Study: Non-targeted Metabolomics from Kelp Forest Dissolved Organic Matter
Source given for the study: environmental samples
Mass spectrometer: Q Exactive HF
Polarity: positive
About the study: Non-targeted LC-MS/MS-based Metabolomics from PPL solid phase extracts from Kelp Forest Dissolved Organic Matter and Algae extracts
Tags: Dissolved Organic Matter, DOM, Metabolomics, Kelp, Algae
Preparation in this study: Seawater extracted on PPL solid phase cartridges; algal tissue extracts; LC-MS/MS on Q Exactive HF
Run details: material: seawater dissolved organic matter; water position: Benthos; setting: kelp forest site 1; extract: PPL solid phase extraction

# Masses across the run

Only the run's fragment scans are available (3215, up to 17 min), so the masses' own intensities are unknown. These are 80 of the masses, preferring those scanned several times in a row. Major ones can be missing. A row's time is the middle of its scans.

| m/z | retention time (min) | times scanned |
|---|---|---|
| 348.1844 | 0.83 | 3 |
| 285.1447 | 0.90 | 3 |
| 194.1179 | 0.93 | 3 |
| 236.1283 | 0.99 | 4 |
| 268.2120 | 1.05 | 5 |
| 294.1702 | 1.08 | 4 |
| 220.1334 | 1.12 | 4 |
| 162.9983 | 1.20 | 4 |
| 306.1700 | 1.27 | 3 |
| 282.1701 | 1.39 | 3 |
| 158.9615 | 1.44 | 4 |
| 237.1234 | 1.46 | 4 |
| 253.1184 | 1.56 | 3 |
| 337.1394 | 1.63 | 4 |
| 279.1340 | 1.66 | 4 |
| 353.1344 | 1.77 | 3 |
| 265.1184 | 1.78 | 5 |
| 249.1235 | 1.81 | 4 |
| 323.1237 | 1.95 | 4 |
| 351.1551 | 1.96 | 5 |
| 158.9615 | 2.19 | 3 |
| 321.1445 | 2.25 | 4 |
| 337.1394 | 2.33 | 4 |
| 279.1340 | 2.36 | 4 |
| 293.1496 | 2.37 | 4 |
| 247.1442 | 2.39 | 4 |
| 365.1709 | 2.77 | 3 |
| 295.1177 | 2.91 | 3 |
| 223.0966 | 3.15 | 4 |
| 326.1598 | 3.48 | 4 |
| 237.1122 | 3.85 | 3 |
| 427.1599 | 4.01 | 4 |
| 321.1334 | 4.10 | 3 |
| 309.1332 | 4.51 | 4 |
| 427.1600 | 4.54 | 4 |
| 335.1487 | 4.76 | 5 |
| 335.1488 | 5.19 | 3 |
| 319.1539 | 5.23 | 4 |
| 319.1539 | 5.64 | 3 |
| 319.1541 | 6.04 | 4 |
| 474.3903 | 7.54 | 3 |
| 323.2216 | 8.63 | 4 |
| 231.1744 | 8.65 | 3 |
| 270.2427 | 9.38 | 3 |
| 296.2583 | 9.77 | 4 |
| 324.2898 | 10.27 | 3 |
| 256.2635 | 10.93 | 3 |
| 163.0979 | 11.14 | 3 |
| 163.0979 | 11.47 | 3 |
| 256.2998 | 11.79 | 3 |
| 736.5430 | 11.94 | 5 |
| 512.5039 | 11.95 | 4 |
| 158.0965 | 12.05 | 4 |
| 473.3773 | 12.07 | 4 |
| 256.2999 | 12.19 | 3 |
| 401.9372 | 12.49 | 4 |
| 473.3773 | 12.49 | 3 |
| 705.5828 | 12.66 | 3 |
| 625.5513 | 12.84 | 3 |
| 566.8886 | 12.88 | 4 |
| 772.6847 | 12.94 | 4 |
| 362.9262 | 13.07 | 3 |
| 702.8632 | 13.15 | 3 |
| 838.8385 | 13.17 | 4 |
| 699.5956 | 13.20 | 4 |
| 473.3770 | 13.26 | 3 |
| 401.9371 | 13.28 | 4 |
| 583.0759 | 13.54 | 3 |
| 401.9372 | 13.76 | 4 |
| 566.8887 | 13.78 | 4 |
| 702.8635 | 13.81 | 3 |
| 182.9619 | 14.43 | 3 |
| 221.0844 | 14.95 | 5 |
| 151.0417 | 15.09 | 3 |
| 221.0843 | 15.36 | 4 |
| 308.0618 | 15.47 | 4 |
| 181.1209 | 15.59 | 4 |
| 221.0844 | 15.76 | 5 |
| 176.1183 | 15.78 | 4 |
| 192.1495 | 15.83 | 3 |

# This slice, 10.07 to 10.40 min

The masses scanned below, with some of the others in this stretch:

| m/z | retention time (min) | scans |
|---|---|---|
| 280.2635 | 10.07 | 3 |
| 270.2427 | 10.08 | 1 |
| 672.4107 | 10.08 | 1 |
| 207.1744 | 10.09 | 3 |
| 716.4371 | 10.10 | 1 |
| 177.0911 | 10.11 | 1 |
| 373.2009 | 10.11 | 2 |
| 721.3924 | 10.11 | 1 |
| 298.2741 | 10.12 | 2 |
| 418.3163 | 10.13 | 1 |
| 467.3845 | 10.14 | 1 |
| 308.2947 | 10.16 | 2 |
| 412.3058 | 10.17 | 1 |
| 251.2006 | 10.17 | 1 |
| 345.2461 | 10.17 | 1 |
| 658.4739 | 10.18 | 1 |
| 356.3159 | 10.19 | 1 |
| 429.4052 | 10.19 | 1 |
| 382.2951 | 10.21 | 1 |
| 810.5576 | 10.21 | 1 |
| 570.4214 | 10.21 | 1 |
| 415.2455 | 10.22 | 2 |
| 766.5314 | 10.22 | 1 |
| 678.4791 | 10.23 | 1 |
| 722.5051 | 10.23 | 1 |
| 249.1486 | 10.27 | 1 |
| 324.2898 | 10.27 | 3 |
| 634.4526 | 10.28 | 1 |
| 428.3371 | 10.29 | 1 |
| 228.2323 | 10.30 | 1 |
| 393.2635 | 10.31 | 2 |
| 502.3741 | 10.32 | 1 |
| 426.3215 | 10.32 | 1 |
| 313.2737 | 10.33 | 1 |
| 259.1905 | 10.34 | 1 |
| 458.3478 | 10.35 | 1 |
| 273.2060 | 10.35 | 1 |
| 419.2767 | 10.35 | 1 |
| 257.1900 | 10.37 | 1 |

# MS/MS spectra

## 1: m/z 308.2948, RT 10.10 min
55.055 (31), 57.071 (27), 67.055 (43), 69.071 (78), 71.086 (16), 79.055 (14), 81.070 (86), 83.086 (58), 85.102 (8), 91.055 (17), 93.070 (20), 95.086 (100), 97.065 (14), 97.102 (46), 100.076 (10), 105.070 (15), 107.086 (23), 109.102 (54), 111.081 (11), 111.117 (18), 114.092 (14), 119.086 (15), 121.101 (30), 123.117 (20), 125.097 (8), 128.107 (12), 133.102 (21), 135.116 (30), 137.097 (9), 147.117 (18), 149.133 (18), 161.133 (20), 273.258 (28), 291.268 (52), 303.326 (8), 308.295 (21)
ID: Likely formula C20H37NO ([M+H]+, ion C20H38NO+).
Peaks:
  308.295 = precursor
  291.268 = C20H35O+ loss of NH3
  273.258 = C20H33+ loss of H2O + NH3
  161.133 = C12H17+
  149.133 = C11H17+
  147.117 = C11H15+
  137.097 = C9H13O+
  135.116 = C10H15+
  133.102 = C10H13+
  128.107 = C7H14NO+
  125.097 = C8H13O+
  123.117 = C9H15+
  121.101 = C9H13+
  119.086 = C9H11+
  114.092 = C6H12NO+
  111.117 = C8H15+
  111.081 = C7H11O+
  109.102 = C8H13+
  107.086 = C8H11+
  105.070 = C8H9+
  100.076 = C5H10NO+
  97.102 = C7H13+
  97.065 = C6H9O+
  95.086 = C7H11+
  93.070 = C7H9+
  91.055 = C7H7+
  85.102 = C6H13+
  83.086 = C6H11+
  81.070 = C6H9+
  79.055 = C6H7+
  71.086 = C5H11+
  69.071 = C5H9+
  67.055 = C5H7+
  57.071 = C4H9+
  55.055 = C4H7+

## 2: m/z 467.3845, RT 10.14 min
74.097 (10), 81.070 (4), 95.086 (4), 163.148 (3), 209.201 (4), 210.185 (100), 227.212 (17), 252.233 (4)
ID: Ion formula C27H51N2O4+; adduct and structure open.
Peaks:
  252.233 = C16H30NO+
  227.212 = C13H27N2O+
  210.185 = C13H24NO+
  95.086 = C7H11+
  74.097 = C4H12N+

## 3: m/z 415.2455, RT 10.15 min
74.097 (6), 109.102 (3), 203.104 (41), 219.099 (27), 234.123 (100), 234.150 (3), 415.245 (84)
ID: Tentative composition C23H36NaO5+. A better scan would help confirm this.
Peaks:
  415.245 = precursor
  219.099 = C11H16NaO3+
  203.104 = C11H16NaO2+

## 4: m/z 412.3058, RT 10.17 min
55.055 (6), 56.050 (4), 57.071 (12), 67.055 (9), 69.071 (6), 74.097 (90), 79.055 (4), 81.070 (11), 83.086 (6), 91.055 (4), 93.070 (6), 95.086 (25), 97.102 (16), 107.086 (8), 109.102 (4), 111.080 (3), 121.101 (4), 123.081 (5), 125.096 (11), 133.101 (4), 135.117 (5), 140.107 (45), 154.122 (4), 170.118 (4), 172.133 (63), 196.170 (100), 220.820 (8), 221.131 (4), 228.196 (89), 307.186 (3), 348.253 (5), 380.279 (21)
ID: Likely formula C23H41NO5 ([M+H]+, ion C23H42NO5+).
Peaks:
  228.196 = C13H26NO2+
  196.170 = C12H22NO+
  172.133 = C9H18NO2+
  140.107 = C8H14NO+
  135.117 = C10H15+
  133.101 = C10H13+
  125.096 = C8H13O+
  123.081 = C8H11O+
  121.101 = C9H13+
  109.102 = C8H13+
  107.086 = C8H11+
  97.102 = C7H13+
  95.086 = C7H11+
  93.070 = C7H9+
  91.055 = C7H7+
  83.086 = C6H11+
  81.070 = C6H9+
  74.097 = C4H12N+
  69.071 = C5H9+
  67.055 = C5H7+
  57.071 = C4H9+
  55.055 = C4H7+

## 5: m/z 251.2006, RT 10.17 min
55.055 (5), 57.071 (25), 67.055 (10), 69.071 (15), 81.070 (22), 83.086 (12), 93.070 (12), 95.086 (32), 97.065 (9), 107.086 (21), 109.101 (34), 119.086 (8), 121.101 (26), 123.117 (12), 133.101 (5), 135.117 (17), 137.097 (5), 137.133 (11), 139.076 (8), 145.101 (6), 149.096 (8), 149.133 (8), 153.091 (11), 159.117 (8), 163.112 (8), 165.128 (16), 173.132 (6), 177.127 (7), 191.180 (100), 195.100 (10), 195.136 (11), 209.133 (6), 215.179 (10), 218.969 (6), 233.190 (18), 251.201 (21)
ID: C16H26O2, seen as [M+H]+. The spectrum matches Sclareolide, CC1(C)CCCC2(C)C1CCC1(C)OC(=O)CC12 (MSI level 2).
Peaks:
  251.201 = precursor
  233.190 = C16H25O+ loss of H2O
  215.179 = C16H23+ loss of 2 H2O
  191.180 = C14H23+ loss of C2H4O2
  177.127 = C12H17O+ loss of C4H10O
  173.132 = C13H17+
  163.112 = C11H15O+ loss of C5H12O
  153.091 = C9H13O2+ loss of C7H14
  149.133 = C11H17+
  139.076 = C8H11O2+
  137.133 = C10H17+
  137.097 = C9H13O+
  135.117 = C10H15+
  133.101 = C10H13+
  123.117 = C9H15+
  121.101 = C9H13+
  119.086 = C9H11+
  109.101 = C8H13+
  107.086 = C8H11+
  97.065 = C6H9O+
  95.086 = C7H11+
  93.070 = C7H9+
  83.086 = C6H11+
  81.070 = C6H9+
  69.071 = C5H9+
  67.055 = C5H7+
  57.071 = C4H9+
  55.055 = C4H7+

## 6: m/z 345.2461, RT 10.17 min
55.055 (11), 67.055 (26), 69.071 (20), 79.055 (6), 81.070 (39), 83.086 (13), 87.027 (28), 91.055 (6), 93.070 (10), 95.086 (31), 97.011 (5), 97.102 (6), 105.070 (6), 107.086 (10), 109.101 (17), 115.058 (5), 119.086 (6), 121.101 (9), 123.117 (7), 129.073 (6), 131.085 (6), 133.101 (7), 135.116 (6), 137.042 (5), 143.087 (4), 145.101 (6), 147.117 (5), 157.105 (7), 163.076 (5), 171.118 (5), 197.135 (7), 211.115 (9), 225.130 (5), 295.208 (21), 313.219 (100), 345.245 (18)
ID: Small ions: 133.101 C10H13+, 121.101 C9H13+, 119.086 C9H11+, 109.101 C8H13+, 107.086 C8H11+, 105.070 C8H9+, 97.102 C7H13+, 95.086 C7H11+, 93.070 C7H9+, 91.055 C7H7+, 83.086 C6H11+, 81.070 C6H9+, 79.055 C6H7+, 69.071 C5H9+, 67.055 C5H7+.

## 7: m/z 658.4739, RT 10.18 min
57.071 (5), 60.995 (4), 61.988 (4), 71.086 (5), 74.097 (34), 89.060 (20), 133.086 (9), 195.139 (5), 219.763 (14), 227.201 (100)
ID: Ion formula C32H68NO12+; adduct and structure open. Class: Fatty Acyls.
Peaks:
  227.201 = C14H27O2+
  195.139 = C12H19O2+
  133.086 = C6H13O3+
  89.060 = C4H9O2+
  71.086 = C5H11+
  57.071 = C4H9+

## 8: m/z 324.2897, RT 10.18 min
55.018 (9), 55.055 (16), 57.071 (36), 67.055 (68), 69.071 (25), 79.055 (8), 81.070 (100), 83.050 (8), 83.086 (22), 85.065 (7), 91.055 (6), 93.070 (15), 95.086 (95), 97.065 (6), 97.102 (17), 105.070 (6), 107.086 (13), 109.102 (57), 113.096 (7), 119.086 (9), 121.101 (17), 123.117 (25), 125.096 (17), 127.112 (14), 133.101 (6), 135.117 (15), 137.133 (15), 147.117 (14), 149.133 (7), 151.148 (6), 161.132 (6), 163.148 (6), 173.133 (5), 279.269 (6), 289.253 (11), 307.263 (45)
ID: Likely formula C20H34O2 ([M+NH4]+, ion C20H38NO2+).
Peaks:
  307.263 = C20H35O2+ loss of NH3
  289.253 = C20H33O+ loss of H2O + NH3
  279.269 = C19H35O+ loss of CH3NO
  173.133 = C13H17+
  163.148 = C12H19+
  161.132 = C12H17+
  151.148 = C11H19+
  149.133 = C11H17+
  147.117 = C11H15+
  137.133 = C10H17+
  135.117 = C10H15+
  133.101 = C10H13+
  127.112 = C8H15O+
  125.096 = C8H13O+
  123.117 = C9H15+
  121.101 = C9H13+
  119.086 = C9H11+
  113.096 = C7H13O+
  109.102 = C8H13+
  107.086 = C8H11+
  105.070 = C8H9+
  97.102 = C7H13+
  97.065 = C6H9O+
  95.086 = C7H11+
  93.070 = C7H9+
  91.055 = C7H7+
  85.065 = C5H9O+
  83.086 = C6H11+
  83.050 = C5H7O+
  81.070 = C6H9+
  79.055 = C6H7+
  69.071 = C5H9+
  67.055 = C5H7+
  57.071 = C4H9+
  55.055 = C4H7+
  55.018 = C3H3O+

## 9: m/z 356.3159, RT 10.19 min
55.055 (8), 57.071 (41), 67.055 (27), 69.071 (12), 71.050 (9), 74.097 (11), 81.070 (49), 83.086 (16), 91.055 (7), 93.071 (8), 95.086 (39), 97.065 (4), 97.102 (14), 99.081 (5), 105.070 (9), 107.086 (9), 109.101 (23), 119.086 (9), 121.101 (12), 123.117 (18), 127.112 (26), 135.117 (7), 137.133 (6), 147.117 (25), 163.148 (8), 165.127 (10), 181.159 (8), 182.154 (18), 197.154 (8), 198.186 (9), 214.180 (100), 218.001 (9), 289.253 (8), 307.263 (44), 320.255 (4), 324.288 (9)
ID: Small ions: 147.117 C11H15+, 137.133 C10H17+, 135.117 C10H15+, 127.112 C8H15O+, 123.117 C9H15+, 121.101 C9H13+, 119.086 C9H11+, 109.101 C8H13+, 107.086 C8H11+, 105.070 C8H9+, 97.102 C7H13+, 95.086 C7H11+, 93.071 C7H9+, 91.055 C7H7+, 83.086 C6H11+, 81.070 C6H9+, 74.097 C4H12N+, 71.050 C4H7O+, 69.071 C5H9+, 67.055 C5H7+.

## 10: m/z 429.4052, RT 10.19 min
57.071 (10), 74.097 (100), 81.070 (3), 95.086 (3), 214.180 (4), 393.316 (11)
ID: Ion formula C25H53N2O3+; adduct and structure open.
Peaks:
  214.180 = C12H24NO2+
  74.097 = C4H12N+
  57.071 = C4H9+

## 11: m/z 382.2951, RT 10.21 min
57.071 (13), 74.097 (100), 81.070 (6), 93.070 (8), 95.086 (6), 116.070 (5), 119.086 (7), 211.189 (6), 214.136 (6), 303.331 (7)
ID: Ion formula C22H40NO4+; adduct and structure open.
Peaks:
  119.086 = C9H11+
  116.070 = C5H10NO2+
  95.086 = C7H11+
  93.070 = C7H9+
  81.070 = C6H9+
  74.097 = C4H12N+
  57.071 = C4H9+

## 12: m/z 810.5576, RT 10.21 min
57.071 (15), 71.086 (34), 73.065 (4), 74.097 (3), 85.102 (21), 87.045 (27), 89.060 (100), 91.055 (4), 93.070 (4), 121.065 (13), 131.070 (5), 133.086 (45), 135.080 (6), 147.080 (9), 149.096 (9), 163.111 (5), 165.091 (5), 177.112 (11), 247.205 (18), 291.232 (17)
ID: Likely formula C41H76O14 ([M+NH4]+, ion C41H80NO14+).
Ranked candidates for C41H76O14 [M+NH4]+:
  CCCCCCCCCc1ccc(OCCOCCOCCOCCOCCOCCOCCOCCOCCOCCOCCOCCOCCO)cc1 46%
  CCCCCCC(C)(C)c1ccc(OCCOCCOCCOCCOCCOCCOCCOCCOCCOCCOCCOCCOCCO)cc1 7%
  CCC(C)CCC(CC)c1ccc(OCCOCCOCCOCCOCCOCCOCCOCCOCCOCCOCCOCCOCCO)cc1 5%
  CCCCCC(C)(CC)c1ccc(OCCOCCOCCOCCOCCOCCOCCOCCOCCOCCOCCOCCOCCO)cc1 4%
  not listed 38%
Peaks:
  247.205 = C17H27O+
  177.112 = C8H17O4+
  165.091 = C10H13O2+
  163.111 = C11H15O+
  149.096 = C10H13O+
  147.080 = C10H11O+
  135.080 = C9H11O+
  133.086 = C6H13O3+
  131.070 = C6H11O3+
  121.065 = C8H9O+
  89.060 = C4H9O2+
  87.045 = C4H7O2+
  85.102 = C6H13+
  71.086 = C5H11+
  57.071 = C4H9+

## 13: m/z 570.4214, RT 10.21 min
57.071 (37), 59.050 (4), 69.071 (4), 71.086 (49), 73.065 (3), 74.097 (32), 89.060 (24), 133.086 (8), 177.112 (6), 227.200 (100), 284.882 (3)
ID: Ion formula C28H60NO10+; adduct and structure open. Class: Fatty Acyls.
Peaks:
  227.200 = C14H27O2+
  177.112 = C8H17O4+
  133.086 = C6H13O3+
  89.060 = C4H9O2+
  71.086 = C5H11+
  59.050 = C3H7O+
  57.071 = C4H9+

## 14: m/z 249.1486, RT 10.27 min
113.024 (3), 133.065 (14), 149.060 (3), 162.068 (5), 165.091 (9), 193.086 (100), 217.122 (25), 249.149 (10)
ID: Ion formula C15H21O3+; adduct and structure open.
Peaks:
  249.149 = precursor
  217.122 = C14H17O2+ loss of CH4O
  193.086 = C11H13O3+ loss of C4H8
  165.091 = C10H13O2+ loss of C5H8O
  133.065 = C9H9O+

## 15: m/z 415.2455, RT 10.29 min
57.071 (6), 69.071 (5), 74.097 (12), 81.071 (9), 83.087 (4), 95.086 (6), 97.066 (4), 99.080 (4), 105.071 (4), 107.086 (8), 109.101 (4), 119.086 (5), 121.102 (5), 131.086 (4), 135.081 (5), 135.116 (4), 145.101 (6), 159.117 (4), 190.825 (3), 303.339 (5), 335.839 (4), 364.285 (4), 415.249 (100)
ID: Likely formula C23H36O5 ([M+Na]+, ion C23H36NaO5+).
Peaks:
  415.249 = precursor
  159.117 = C12H15+
  145.101 = C11H13+
  135.116 = C10H15+
  135.081 = C9H11O+
  131.086 = C10H11+
  121.102 = C9H13+
  119.086 = C9H11+
  109.101 = C8H13+
  107.086 = C8H11+
  105.071 = C8H9+
  99.080 = C6H11O+
  95.086 = C7H11+
  83.087 = C6H11+
  81.071 = C6H9+
  69.071 = C5H9+
  57.071 = C4H9+

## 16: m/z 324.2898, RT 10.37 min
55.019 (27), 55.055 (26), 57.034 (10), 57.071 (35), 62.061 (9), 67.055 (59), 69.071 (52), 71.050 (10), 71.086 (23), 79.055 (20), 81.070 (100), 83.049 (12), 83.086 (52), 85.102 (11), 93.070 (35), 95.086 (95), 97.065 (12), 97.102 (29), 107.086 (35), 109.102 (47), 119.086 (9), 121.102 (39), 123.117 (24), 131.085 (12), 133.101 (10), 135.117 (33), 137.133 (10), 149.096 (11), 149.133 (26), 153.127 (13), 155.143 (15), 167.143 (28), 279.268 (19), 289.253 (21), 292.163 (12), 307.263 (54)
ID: Likely formula C20H34O2 ([M+NH4]+, ion C20H38NO2+).
Peaks:
  289.253 = C20H33O+ loss of H2O + NH3
  279.268 = C19H35O+ loss of CH3NO
  167.143 = C11H19O+
  155.143 = C10H19O+
  153.127 = C10H17O+
  149.133 = C11H17+
  149.096 = C10H13O+
  137.133 = C10H17+
  135.117 = C10H15+
  133.101 = C10H13+
  131.085 = C10H11+
  123.117 = C9H15+
  121.102 = C9H13+
  119.086 = C9H11+
  109.102 = C8H13+
  107.086 = C8H11+
  97.102 = C7H13+
  97.065 = C6H9O+
  95.086 = C7H11+
  93.070 = C7H9+
  85.102 = C6H13+
  83.086 = C6H11+
  83.049 = C5H7O+
  81.070 = C6H9+
  79.055 = C6H7+
  71.086 = C5H11+
  71.050 = C4H7O+
  69.071 = C5H9+
  67.055 = C5H7+
  57.071 = C4H9+
  57.034 = C3H5O+
  55.055 = C4H7+
  55.019 = C3H3O+

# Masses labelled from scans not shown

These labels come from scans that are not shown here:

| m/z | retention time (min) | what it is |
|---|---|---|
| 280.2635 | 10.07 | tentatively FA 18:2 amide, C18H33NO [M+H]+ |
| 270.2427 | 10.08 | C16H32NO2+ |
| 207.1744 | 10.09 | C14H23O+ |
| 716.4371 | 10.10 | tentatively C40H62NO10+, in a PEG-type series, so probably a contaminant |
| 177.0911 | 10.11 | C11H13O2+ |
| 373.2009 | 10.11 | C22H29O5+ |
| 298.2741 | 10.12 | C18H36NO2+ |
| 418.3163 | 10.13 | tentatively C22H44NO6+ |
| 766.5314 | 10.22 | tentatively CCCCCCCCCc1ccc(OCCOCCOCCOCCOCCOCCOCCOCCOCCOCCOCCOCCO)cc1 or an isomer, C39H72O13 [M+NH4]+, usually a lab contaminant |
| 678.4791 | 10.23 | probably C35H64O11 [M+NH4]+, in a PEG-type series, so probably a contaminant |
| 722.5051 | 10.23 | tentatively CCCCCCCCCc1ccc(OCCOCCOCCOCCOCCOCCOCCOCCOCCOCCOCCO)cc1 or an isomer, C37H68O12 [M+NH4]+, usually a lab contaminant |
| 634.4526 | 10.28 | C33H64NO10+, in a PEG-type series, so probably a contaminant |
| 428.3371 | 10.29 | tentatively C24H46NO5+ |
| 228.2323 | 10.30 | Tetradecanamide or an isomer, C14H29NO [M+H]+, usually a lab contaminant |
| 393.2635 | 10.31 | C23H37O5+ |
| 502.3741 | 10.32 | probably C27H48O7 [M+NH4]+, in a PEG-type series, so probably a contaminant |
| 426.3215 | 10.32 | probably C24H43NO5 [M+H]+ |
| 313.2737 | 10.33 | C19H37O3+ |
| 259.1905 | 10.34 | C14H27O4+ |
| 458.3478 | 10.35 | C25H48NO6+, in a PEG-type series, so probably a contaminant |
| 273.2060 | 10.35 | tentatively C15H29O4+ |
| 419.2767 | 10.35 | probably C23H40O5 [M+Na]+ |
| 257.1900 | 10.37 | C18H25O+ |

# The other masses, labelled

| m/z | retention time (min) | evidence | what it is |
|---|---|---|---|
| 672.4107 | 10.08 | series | probably a PEG-type polymer or detergent, in a series 44.026 Da apart in neutral mass |
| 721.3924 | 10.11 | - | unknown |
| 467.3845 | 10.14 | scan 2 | C27H51N2O4+ |
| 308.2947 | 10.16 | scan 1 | probably C20H37NO [M+H]+ |
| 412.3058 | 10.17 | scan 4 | probably C23H41NO5 [M+H]+ |
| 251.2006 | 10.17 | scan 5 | putatively Sclareolide, C16H26O2 [M+H]+ |
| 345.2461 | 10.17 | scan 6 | unknown |
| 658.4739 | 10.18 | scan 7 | C32H68NO12+ |
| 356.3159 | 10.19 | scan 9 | unknown |
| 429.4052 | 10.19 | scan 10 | C25H53N2O3+ |
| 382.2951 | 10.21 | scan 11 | C22H40NO4+ |
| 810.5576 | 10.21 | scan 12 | probably C41H76O14 [M+NH4]+ |
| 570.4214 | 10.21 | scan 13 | C28H60NO10+ |
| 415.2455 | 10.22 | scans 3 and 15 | probably C23H36O5 [M+Na]+ |
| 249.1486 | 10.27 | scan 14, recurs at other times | C15H21O3+ (perhaps background, or a peak's tail) |
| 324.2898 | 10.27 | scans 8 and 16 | probably C20H34O2 [M+NH4]+ |